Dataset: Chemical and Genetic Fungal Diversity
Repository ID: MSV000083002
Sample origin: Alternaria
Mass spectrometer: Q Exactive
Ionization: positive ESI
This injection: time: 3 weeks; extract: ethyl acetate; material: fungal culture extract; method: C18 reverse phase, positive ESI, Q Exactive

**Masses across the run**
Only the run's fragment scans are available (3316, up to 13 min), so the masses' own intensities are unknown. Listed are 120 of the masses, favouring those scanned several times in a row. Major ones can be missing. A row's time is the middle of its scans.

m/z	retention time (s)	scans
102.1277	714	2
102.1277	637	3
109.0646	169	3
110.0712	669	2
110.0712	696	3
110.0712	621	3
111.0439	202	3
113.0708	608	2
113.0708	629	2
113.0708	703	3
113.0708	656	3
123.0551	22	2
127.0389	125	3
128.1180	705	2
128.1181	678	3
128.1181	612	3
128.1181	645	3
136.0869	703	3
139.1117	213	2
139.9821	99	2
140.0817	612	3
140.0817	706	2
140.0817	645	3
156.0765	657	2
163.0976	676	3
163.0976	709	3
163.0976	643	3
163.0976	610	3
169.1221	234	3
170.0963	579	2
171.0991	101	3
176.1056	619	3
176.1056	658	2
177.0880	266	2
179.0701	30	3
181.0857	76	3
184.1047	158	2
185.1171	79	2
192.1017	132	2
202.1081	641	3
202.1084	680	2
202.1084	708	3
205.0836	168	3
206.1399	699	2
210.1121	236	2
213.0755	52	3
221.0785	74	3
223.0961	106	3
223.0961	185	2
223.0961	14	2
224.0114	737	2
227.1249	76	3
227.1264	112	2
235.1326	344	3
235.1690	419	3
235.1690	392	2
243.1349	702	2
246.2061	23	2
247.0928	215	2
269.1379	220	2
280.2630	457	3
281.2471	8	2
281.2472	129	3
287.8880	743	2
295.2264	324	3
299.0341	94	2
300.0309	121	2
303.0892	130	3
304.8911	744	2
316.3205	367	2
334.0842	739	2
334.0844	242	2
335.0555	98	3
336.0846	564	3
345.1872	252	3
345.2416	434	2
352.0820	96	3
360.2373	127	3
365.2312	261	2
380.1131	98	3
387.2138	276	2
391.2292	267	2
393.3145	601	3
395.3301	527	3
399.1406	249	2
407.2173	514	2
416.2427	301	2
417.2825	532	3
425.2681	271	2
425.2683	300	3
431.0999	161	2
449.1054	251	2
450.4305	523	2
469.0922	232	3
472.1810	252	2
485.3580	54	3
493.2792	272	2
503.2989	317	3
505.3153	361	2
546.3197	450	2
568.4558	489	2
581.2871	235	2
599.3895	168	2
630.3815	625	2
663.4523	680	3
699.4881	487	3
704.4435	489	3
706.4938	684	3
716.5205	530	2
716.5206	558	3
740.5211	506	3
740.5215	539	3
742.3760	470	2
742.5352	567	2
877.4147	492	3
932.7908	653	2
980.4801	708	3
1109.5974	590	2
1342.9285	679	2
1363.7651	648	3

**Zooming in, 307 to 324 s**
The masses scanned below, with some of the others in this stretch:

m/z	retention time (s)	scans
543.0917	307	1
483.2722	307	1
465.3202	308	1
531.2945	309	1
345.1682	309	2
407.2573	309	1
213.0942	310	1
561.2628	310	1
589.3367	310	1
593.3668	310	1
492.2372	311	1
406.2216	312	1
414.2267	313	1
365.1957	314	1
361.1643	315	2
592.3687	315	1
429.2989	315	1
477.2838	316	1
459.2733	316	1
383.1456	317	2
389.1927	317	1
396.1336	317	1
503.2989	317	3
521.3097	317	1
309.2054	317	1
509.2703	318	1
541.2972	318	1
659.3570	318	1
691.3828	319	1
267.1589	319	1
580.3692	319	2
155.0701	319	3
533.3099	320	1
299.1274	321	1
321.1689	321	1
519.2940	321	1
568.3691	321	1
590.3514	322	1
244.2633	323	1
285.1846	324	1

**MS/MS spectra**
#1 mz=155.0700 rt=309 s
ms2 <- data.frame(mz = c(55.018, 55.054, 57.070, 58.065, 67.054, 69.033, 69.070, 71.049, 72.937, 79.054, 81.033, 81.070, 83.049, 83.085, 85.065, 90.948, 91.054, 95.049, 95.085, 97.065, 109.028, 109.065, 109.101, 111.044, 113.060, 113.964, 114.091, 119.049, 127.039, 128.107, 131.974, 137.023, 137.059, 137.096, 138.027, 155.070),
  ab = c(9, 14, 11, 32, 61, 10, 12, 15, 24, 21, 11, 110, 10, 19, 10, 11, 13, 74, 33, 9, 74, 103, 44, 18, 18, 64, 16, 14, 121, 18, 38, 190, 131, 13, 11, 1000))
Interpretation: Likely formula C8H10O3 ([M+H]+, ion C8H11O3+).
Peak assignments: 155.070 = precursor; 137.059 = C8H9O2+ (loss of H2O); 127.039 = C6H7O3+ (loss of C2H4); 119.049 = C8H7O+ (loss of 2 H2O); 113.060 = C6H9O2+ (loss of C2H2O); 111.044 = C6H7O2+ (loss of C2H4O); 109.065 = C7H9O+ (loss of CH2O2); 109.028 = C6H5O2+ (loss of C2H6O); 97.065 = C6H9O+ (loss of C2H2O2); 95.049 = C6H7O+ (loss of C2H4O2); 91.054 = C7H7+ (loss of CH2O2 + H2O); 85.065 = C5H9O+ (loss of C3H2O2); 83.085 = C6H11+ (loss of C2O3); 83.049 = C5H7O+ (loss of C3H4O2); 81.070 = C6H9+ (loss of C2H2O3); 81.033 = C5H5O+ (loss of C3H6O2); 79.054 = C6H7+ (loss of C2H4O3); 71.049 = C4H7O+ (loss of C4H4O2); 69.070 = C5H9+ (loss of C3H2O3); 69.033 = C4H5O+ (loss of C4H6O2); 67.054 = C5H7+ (loss of C3H4O3); 57.070 = C4H9+ (loss of C4H2O3); 55.054 = C4H7+; 55.018 = C3H3O+

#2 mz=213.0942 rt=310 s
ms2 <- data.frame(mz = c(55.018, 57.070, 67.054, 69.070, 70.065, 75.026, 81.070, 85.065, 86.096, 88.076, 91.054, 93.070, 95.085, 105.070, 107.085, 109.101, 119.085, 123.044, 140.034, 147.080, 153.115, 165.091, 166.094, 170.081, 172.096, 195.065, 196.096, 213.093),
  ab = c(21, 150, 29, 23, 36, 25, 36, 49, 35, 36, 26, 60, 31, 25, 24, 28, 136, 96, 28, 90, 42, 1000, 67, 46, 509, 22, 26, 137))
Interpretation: Best ion formula, uncertain: C11H17O2S+.
Peak assignments: 213.093 = precursor; 165.091 = C10H13O2+ (loss of CH4S); 147.080 = C10H11O+; 123.044 = C7H7O2+ (loss of C4H10S); 119.085 = C9H11+ (loss of C2H6O2S); 93.070 = C7H9+; 85.065 = C5H9O+; 57.070 = C4H9+

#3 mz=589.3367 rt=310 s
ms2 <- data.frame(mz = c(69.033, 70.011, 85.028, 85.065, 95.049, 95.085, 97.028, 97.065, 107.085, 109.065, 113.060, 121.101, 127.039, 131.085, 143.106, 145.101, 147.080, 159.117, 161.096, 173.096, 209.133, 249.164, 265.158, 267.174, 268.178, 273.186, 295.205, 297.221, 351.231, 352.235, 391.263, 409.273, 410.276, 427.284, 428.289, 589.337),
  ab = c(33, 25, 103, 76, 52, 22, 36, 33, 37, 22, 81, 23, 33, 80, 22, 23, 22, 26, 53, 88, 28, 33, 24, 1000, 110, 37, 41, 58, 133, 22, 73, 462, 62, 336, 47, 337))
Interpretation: Likely formula C33H48O9 ([M+H]+, ion C33H49O9+). Likely class: Steroids and steroid derivatives.
Peak assignments: 589.337 = precursor; 427.284 = C27H39O4+; 409.273 = C27H37O3+; 391.263 = C27H35O2+; 351.231 = C24H31O2+; 297.221 = C21H29O+; 295.205 = C21H27O+; 267.174 = C19H23O+; 173.096 = C12H13O+; 161.096 = C11H13O+; 131.085 = C10H11+; 113.060 = C6H9O2+; 95.049 = C6H7O+; 85.065 = C5H9O+; 85.028 = C4H5O2+

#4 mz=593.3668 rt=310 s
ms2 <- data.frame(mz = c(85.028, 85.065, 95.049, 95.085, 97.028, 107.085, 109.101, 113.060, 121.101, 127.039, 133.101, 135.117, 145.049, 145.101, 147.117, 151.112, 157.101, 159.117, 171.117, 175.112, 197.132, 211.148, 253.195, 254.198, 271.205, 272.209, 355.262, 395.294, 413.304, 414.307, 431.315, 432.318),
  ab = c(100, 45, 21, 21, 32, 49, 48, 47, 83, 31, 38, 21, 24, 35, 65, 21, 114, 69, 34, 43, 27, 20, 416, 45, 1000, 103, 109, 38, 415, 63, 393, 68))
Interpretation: Tentatively CC1C2C(CC3C4CC=C5CC(O)CCC5(C)C4CCC32C)OC12CCC(C)(COC1OC(CO)C(O)C(O)C1O)O2 or a related isomer (C33H52O9, [M+H]+). Likely class: Steroids and steroid derivatives.
Peak assignments: 431.315 = C27H43O4+; 413.304 = C27H41O3+; 355.262 = C24H35O2+; 271.205 = C19H27O+; 253.195 = C19H25+; 175.112 = C12H15O+; 159.117 = C12H15+; 157.101 = C12H13+; 147.117 = C11H15+; 121.101 = C9H13+; 113.060 = C6H9O2+; 109.101 = C8H13+; 107.085 = C8H11+; 85.065 = C5H9O+; 85.028 = C4H5O2+

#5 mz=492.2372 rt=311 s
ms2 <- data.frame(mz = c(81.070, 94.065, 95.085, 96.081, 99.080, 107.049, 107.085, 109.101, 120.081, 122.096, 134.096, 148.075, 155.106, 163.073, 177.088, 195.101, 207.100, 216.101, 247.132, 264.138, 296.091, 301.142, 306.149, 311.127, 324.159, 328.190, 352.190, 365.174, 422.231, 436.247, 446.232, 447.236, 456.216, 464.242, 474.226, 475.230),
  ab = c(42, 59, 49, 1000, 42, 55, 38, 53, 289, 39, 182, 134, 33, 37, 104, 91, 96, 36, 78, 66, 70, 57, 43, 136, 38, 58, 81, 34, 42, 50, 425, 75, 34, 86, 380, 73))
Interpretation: Formula only (level 4): ion C29H34NO6+; adduct uncertain.
Peak assignments: 474.226 = C29H32NO5+ (loss of H2O); 464.242 = C28H34NO5+ (loss of CO); 446.232 = C28H32NO4+ (loss of CH2O2); 436.247 = C27H34NO4+ (loss of C2O2); 422.231 = C26H32NO4+ (loss of C3H2O2); 352.190 = C22H26NO3+; 328.190 = C20H26NO3+; 311.127 = C19H19O4+; 306.149 = C20H20NO2+; 301.142 = C18H21O4+; 296.091 = C17H14NO4+; 264.138 = C18H18NO+; 247.132 = C15H19O3+; 195.101 = C11H15O3+; 148.075 = C9H10NO+; 134.096 = C9H12N+; 120.081 = C8H10N+; 109.101 = C8H13+; 107.049 = C7H7O+; 99.080 = C6H11O+; 96.081 = C6H10N+; 95.085 = C7H11+; 94.065 = C6H8N+; 81.070 = C6H9+

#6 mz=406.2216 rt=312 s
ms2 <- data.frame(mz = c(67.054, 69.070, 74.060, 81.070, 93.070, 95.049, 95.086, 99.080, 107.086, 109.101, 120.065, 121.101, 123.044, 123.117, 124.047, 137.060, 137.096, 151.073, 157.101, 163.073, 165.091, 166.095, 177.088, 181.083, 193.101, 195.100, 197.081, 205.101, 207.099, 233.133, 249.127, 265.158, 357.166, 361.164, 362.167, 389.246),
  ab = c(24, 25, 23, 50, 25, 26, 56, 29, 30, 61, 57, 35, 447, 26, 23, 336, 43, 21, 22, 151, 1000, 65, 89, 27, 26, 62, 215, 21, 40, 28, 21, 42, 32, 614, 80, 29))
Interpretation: Likely formula C22H28O6 ([M+NH4]+, ion C22H32NO6+).
Peak assignments: 361.164 = C20H25O6+ (loss of C2H7N); 265.158 = C19H21O+; 197.081 = C10H13O4+; 165.091 = C10H13O2+; 137.096 = C9H13O+; 137.060 = C8H9O2+; 123.044 = C7H7O2+; 109.101 = C8H13+; 95.086 = C7H11+; 81.070 = C6H9+

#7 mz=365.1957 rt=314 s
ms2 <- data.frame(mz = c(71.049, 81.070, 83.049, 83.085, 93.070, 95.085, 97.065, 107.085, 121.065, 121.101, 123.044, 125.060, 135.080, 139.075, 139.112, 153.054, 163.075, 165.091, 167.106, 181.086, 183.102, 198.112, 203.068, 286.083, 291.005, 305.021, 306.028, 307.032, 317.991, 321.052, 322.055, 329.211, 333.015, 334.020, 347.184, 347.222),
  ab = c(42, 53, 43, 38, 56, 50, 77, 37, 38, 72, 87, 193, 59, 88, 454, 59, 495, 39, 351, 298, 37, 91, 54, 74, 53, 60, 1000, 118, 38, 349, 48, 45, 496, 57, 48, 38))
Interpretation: Likely formula C20H28O6 ([M+H]+, ion C20H29O6+). Some main peaks are unassigned, so the spectrum may be mixed.

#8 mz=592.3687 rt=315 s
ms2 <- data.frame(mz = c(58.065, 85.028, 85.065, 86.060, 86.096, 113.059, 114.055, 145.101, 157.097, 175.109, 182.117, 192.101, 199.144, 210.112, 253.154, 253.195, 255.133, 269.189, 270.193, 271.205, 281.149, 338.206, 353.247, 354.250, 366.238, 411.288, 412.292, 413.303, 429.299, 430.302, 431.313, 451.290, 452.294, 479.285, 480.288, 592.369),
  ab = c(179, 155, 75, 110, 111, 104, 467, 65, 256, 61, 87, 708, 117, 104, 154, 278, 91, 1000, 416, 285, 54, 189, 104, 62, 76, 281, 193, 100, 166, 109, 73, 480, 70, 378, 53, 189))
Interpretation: Likely Destruxin A4, C=CCC1OC(=O)CCNC(=O)C(C)N(C)C(=O)C(C(C)CC)N(C)C(=O)C(C(C)CC)NC(=O)C2CCCN2C1=O or a close isomer (C30H49N5O7, [M+H]+). Likely class: Peptidomimetics.
Peak assignments: 592.369 = precursor; 479.285 = C24H39N4O6+; 451.290 = C23H39N4O5+; 430.302 = C20H40N5O5+; 429.299 = C27H41O4+; 412.292 = C20H38N5O4+; 411.288 = C27H39O3+; 366.238 = C19H32N3O4+; 354.250 = C17H32N5O3+; 353.247 = C24H33O2+; 338.206 = C17H28N3O4+; 281.149 = C14H21N2O4+; 271.205 = C19H27O+; 269.189 = C19H25O+; 255.133 = C12H19N2O4+; 253.195 = C19H25+; 253.154 = C13H21N2O3+; 210.112 = C11H16NO3+; 199.144 = C10H19N2O2+; 192.101 = C11H14NO2+; 182.117 = C10H16NO2+; 157.097 = C7H13N2O2+; 145.101 = C11H13+; 114.055 = C5H8NO2+; 113.059 = C6H9O2+; 86.096 = C5H12N+; 86.060 = C4H8NO+; 85.065 = C5H9O+; 85.028 = C4H5O2+; 58.065 = C3H8N+

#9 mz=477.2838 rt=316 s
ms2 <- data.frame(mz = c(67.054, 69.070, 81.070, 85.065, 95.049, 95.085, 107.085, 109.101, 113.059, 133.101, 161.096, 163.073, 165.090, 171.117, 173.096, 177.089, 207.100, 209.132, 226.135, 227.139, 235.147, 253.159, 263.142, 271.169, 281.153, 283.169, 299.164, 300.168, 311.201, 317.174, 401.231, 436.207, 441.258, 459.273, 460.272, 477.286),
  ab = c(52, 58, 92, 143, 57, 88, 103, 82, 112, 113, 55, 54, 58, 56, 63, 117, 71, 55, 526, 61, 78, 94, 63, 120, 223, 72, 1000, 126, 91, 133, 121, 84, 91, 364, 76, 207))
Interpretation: Likely formula C27H40O7 ([M+H]+, ion C27H41O7+).
Peak assignments: 477.286 = precursor; 459.273 = C27H39O6+ (loss of H2O); 401.231 = C24H33O5+ (loss of C3H8O2); 317.174 = C19H25O4+; 311.201 = C21H27O2+; 299.164 = C19H23O3+; 283.169 = C19H23O2+; 271.169 = C18H23O2+; 253.159 = C18H21O+; 235.147 = C18H19+; 226.135 = C16H18O+•; 209.132 = C16H17+; 173.096 = C12H13O+; 171.117 = C13H15+; 165.090 = C10H13O2+; 161.096 = C11H13O+; 133.101 = C10H13+; 113.059 = C6H9O2+; 109.101 = C8H13+; 107.085 = C8H11+; 95.085 = C7H11+; 95.049 = C6H7O+; 85.065 = C5H9O+; 81.070 = C6H9+; 69.070 = C5H9+; 67.054 = C5H7+

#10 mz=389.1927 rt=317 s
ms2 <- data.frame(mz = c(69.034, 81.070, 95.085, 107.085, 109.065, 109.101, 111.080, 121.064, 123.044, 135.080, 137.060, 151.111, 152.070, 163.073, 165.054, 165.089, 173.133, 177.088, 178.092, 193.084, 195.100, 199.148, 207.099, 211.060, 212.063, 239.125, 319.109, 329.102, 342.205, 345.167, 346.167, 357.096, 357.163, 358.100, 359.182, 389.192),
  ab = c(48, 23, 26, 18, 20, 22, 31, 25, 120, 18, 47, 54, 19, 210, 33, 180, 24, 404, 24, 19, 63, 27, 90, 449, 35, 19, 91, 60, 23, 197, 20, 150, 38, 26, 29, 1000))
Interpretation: Likely formula C20H30O6 ([M+Na]+, ion C20H30NaO6+).
Peak assignments: 389.192 = precursor; 359.182 = C19H28NaO5+ (loss of CH2O); 345.167 = C18H26NaO5+ (loss of C2H4O); 239.125 = C11H20NaO4+; 211.060 = C10H11O5+; 207.099 = C10H16NaO3+; 199.148 = C15H19+; 195.100 = C9H16NaO3+; 177.088 = C9H14NaO2+; 173.133 = C13H17+; 165.089 = C8H14NaO2+; 165.054 = C9H9O3+; 163.073 = C8H12NaO2+; 151.111 = C10H15O+; 137.060 = C8H9O2+; 135.080 = C9H11O+; 123.044 = C7H7O2+; 121.064 = C8H9O+; 111.080 = C7H11O+; 109.101 = C8H13+; 109.065 = C7H9O+; 107.085 = C8H11+; 95.085 = C7H11+; 81.070 = C6H9+; 69.034 = C4H5O+

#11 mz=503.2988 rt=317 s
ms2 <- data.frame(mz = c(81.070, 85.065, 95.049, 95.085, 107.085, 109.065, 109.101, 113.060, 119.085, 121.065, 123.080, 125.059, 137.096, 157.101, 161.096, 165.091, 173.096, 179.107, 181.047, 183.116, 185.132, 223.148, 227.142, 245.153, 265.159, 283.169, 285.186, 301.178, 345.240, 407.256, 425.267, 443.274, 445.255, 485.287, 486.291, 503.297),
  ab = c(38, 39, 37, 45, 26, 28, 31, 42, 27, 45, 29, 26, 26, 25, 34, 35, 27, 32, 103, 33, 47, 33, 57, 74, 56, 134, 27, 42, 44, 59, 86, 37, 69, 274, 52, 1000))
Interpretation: Best ion formula, uncertain: C29H43O7+. A better scan would help confirm this.
Peak assignments: 503.297 = precursor; 425.267 = C27H37O4+ (loss of C2H6O3); 301.178 = C19H25O3+; 283.169 = C19H23O2+; 265.159 = C19H21O+; 245.153 = C16H21O2+; 227.142 = C16H19O+; 223.148 = C17H19+; 185.132 = C14H17+; 183.116 = C14H15+; 179.107 = C11H15O2+; 173.096 = C12H13O+; 165.091 = C10H13O2+; 161.096 = C11H13O+; 157.101 = C12H13+; 137.096 = C9H13O+; 125.059 = C7H9O2+; 123.080 = C8H11O+; 121.065 = C8H9O+; 119.085 = C9H11+; 113.060 = C6H9O2+; 109.101 = C8H13+; 109.065 = C7H9O+; 107.085 = C8H11+; 95.085 = C7H11+; 95.049 = C6H7O+; 85.065 = C5H9O+; 81.070 = C6H9+

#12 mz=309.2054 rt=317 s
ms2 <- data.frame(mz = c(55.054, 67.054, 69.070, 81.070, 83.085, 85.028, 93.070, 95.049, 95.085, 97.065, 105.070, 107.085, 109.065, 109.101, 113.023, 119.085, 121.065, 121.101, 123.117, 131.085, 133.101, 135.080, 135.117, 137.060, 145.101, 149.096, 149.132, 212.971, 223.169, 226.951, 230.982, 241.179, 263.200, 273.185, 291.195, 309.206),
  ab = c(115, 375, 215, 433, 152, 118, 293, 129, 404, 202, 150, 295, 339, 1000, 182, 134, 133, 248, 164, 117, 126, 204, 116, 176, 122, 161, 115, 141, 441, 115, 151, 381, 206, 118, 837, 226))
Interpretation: Composition C18H29O4+; not identified further.
Peak assignments: 309.206 = precursor; 291.195 = C18H27O3+ (loss of H2O); 273.185 = C18H25O2+ (loss of 2 H2O); 263.200 = C17H27O2+ (loss of CH2O2); 241.179 = C14H25O3+ (loss of C4H4O); 223.169 = C14H23O2+ (loss of C4H6O2); 149.132 = C11H17+; 149.096 = C10H13O+; 145.101 = C11H13+; 137.060 = C8H9O2+; 135.117 = C10H15+; 135.080 = C9H11O+; 133.101 = C10H13+; 131.085 = C10H11+; 123.117 = C9H15+; 121.101 = C9H13+; 121.065 = C8H9O+; 119.085 = C9H11+; 113.023 = C5H5O3+; 109.101 = C8H13+; 109.065 = C7H9O+; 107.085 = C8H11+; 105.070 = C8H9+; 97.065 = C6H9O+; 95.085 = C7H11+; 95.049 = C6H7O+; 93.070 = C7H9+; 85.028 = C4H5O2+; 83.085 = C6H11+; 81.070 = C6H9+; 69.070 = C5H9+; 67.054 = C5H7+; 55.054 = C4H7+

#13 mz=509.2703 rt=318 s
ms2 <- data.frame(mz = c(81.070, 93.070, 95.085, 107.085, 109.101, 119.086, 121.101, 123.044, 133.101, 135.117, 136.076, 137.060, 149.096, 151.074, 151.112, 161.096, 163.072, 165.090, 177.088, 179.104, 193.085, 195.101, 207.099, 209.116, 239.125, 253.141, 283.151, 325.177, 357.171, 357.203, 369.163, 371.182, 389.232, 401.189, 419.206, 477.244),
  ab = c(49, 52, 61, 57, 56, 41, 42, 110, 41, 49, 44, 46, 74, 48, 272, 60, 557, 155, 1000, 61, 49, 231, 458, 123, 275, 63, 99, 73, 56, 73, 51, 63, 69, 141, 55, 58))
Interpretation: Likely formula C25H42O9 ([M+Na]+, ion C25H42NaO9+). A better scan would help confirm this.
Peak assignments: 477.244 = C24H38NaO8+ (loss of CH4O); 389.232 = C23H33O5+; 357.203 = C20H30NaO4+; 283.151 = C13H24NaO5+; 253.141 = C12H22NaO4+; 239.125 = C11H20NaO4+; 207.099 = C10H16NaO3+; 195.101 = C11H15O3+; 193.085 = C11H13O3+; 179.104 = C9H16NaO2+; 177.088 = C9H14NaO2+; 165.090 = C10H13O2+; 163.072 = C8H12NaO2+; 161.096 = C11H13O+; 151.112 = C10H15O+; 151.074 = C9H11O2+; 149.096 = C10H13O+; 137.060 = C8H9O2+; 135.117 = C10H15+; 133.101 = C10H13+; 123.044 = C7H7O2+; 121.101 = C9H13+; 119.086 = C9H11+; 109.101 = C8H13+; 107.085 = C8H11+; 95.085 = C7H11+; 93.070 = C7H9+; 81.070 = C6H9+

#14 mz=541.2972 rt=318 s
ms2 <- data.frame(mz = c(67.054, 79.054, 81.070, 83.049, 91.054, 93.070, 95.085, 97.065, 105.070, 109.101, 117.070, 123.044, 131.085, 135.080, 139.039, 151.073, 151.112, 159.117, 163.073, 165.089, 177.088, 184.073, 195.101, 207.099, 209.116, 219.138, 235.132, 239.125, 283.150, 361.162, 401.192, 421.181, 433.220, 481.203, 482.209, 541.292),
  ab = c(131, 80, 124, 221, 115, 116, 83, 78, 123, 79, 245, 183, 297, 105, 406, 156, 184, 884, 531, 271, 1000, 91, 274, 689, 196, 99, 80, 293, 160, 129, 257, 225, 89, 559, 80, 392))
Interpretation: Low-mass fragments fit 159.117 C12H15+, 151.112 C10H15O+, 139.039 C7H7O3+, 135.080 C9H11O+, 131.085 C10H11+, 123.044 C7H7O2+, 117.070 C9H9+, 109.101 C8H13+, 105.070 C8H9+, 97.065 C6H9O+, 95.085 C7H11+, 93.070 C7H9+, 91.054 C7H7+, 83.049 C5H7O+, 81.070 C6H9+, 79.054 C6H7+, 67.054 C5H7+.

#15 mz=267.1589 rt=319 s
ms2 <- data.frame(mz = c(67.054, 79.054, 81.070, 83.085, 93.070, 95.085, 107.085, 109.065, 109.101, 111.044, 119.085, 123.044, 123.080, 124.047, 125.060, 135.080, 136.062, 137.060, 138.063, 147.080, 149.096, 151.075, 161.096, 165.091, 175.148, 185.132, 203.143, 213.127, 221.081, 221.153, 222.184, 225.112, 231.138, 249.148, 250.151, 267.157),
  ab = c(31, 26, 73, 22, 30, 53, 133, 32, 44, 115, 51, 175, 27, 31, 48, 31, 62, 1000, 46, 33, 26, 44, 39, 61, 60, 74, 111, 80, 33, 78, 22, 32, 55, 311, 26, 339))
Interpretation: Composition C15H23O4+; not identified further.
Peak assignments: 267.157 = precursor; 249.148 = C15H21O3+ (loss of H2O); 231.138 = C15H19O2+ (loss of 2 H2O); 221.153 = C14H21O2+ (loss of CH2O2); 213.127 = C15H17O+ (loss of 3 H2O); 203.143 = C14H19O+ (loss of CH2O2 + H2O); 185.132 = C14H17+; 175.148 = C13H19+ (loss of C2H4O4); 165.091 = C10H13O2+; 151.075 = C9H11O2+; 137.060 = C8H9O2+; 125.060 = C7H9O2+; 123.044 = C7H7O2+; 119.085 = C9H11+; 111.044 = C6H7O2+; 109.101 = C8H13+; 107.085 = C8H11+; 95.085 = C7H11+; 81.070 = C6H9+

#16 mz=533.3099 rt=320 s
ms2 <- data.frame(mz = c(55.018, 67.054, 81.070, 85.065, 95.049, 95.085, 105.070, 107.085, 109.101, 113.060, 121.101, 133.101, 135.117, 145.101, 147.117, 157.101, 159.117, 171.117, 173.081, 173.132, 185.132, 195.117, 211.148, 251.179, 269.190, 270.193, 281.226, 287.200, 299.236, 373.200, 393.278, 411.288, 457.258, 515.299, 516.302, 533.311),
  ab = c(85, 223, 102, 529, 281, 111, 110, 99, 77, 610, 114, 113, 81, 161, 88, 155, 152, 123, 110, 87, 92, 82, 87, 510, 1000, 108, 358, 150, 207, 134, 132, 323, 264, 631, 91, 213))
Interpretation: Composition C30H45O8+; not identified further.
Peak assignments: 533.311 = precursor; 515.299 = C30H43O7+ (loss of H2O); 457.258 = C27H37O6+ (loss of C3H8O2); 411.288 = C27H39O3+; 393.278 = C27H37O2+; 373.200 = C22H29O5+; 299.236 = C21H31O+; 287.200 = C19H27O2+; 281.226 = C21H29+; 269.190 = C19H25O+; 251.179 = C19H23+; 211.148 = C16H19+; 195.117 = C15H15+; 185.132 = C14H17+; 173.132 = C13H17+; 173.081 = C8H13O4+; 171.117 = C13H15+; 159.117 = C12H15+; 157.101 = C12H13+; 147.117 = C11H15+; 145.101 = C11H13+; 135.117 = C10H15+; 133.101 = C10H13+; 121.101 = C9H13+; 113.060 = C6H9O2+; 109.101 = C8H13+; 107.085 = C8H11+; 105.070 = C8H9+; 95.085 = C7H11+; 95.049 = C6H7O+; 85.065 = C5H9O+; 81.070 = C6H9+; 67.054 = C5H7+; 55.018 = C3H3O+

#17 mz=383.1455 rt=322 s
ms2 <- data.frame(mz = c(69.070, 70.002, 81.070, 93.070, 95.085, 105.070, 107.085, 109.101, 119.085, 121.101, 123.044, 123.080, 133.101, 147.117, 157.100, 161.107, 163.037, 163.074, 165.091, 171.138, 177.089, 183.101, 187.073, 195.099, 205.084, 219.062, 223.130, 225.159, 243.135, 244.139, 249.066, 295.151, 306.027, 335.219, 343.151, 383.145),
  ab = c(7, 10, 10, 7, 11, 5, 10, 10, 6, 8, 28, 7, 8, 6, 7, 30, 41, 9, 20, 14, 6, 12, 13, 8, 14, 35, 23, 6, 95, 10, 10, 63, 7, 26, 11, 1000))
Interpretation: Likely formula C20H24O6 ([M+Na]+, ion C20H24NaO6+).
Peak assignments: 383.145 = precursor; 243.135 = C14H20NaO2+; 219.062 = C10H12NaO4+; 205.084 = C10H14NaO3+; 195.099 = C9H16NaO3+; 187.073 = C10H12NaO2+; 183.101 = C10H15O3+; 177.089 = C9H14NaO2+; 171.138 = C10H19O2+; 165.091 = C10H13O2+; 163.074 = C10H11O2+; 163.037 = C7H8NaO3+; 157.100 = C12H13+; 147.117 = C11H15+; 133.101 = C10H13+; 123.080 = C8H11O+; 123.044 = C7H7O2+; 121.101 = C9H13+; 119.085 = C9H11+; 109.101 = C8H13+; 107.085 = C8H11+; 105.070 = C8H9+; 95.085 = C7H11+; 93.070 = C7H9+; 81.070 = C6H9+; 69.070 = C5H9+

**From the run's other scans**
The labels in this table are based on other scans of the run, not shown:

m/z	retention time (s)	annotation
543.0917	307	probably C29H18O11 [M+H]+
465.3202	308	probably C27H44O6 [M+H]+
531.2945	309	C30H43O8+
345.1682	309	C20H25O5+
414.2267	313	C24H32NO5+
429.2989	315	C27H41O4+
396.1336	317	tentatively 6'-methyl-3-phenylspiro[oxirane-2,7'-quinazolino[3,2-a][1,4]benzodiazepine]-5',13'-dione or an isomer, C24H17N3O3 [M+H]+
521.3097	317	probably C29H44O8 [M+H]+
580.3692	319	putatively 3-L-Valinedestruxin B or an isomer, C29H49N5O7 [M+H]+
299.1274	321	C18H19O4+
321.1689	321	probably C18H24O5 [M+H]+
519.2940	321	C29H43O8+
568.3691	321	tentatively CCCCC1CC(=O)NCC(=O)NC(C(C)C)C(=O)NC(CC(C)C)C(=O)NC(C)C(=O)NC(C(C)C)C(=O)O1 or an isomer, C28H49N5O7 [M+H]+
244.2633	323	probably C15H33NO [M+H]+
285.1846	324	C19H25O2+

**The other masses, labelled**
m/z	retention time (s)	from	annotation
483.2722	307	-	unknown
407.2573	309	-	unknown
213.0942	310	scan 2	tentatively C11H17O2S+
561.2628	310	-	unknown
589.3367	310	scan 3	probably C33H48O9 [M+H]+
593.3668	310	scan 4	tentatively CC1C2C(CC3C4CC=C5CC(O)CCC5(C)C4CCC32C)OC12CCC(C)(COC1OC(CO)C(O)C(O)C1O)O2 or an isomer, C33H52O9 [M+H]+
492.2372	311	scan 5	C29H34NO6+
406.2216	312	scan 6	probably C22H28O6 [M+NH4]+
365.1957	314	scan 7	probably C20H28O6 [M+H]+ (the spectrum may be mixed)
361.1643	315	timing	probably [M+H]+ of the molecule that gives 383.1456 (C20H24O6)
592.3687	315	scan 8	likely Destruxin A4 or an isomer, C30H49N5O7 [M+H]+
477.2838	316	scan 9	probably C27H40O7 [M+H]+
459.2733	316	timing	probably [M+H-H2O]+ of the molecule that gives 477.2838 (C27H40O7)
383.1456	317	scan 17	probably C20H24O6 [M+Na]+
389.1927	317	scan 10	probably C20H30O6 [M+Na]+
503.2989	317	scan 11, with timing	probably [M+H-H2O]+ of the molecule that gives 521.3097 (C29H44O8)
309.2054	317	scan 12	C18H29O4+
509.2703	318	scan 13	probably C25H42O9 [M+Na]+
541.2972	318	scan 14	unknown
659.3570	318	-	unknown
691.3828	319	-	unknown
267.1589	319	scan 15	C15H23O4+
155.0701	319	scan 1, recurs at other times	probably C8H10O3 [M+H]+ (perhaps background, or a peak's tail)
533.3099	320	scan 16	C30H45O8+
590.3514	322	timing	probably [M+Na]+ of the molecule that gives 568.3691 (C28H49N5O7)

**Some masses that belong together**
- At 316 s, 2 masses probably come from one molecule, C27H40O7: 477.2838 [M+H]+ and 459.2733 [M+H-H2O]+.
- At 317 s, 2 masses probably come from one molecule, C20H24O6: 383.1456 [M+Na]+ and 361.1643 [M+H]+.
- At 317 s, 2 masses probably come from one molecule, C29H44O8: 521.3097 [M+H]+ and 503.2989 [M+H-H2O]+.
- At 321 s, 2 masses probably come from one molecule, tentatively CCCCC1CC(=O)NCC(=O)NC(C(C)C)C(=O)NC(CC(C)C)C(=O)NC(C)C(=O)NC(C(C)C)C(=O)O1 or an isomer (C28H49N5O7): 568.3691 [M+H]+ and 590.3514 [M+Na]+.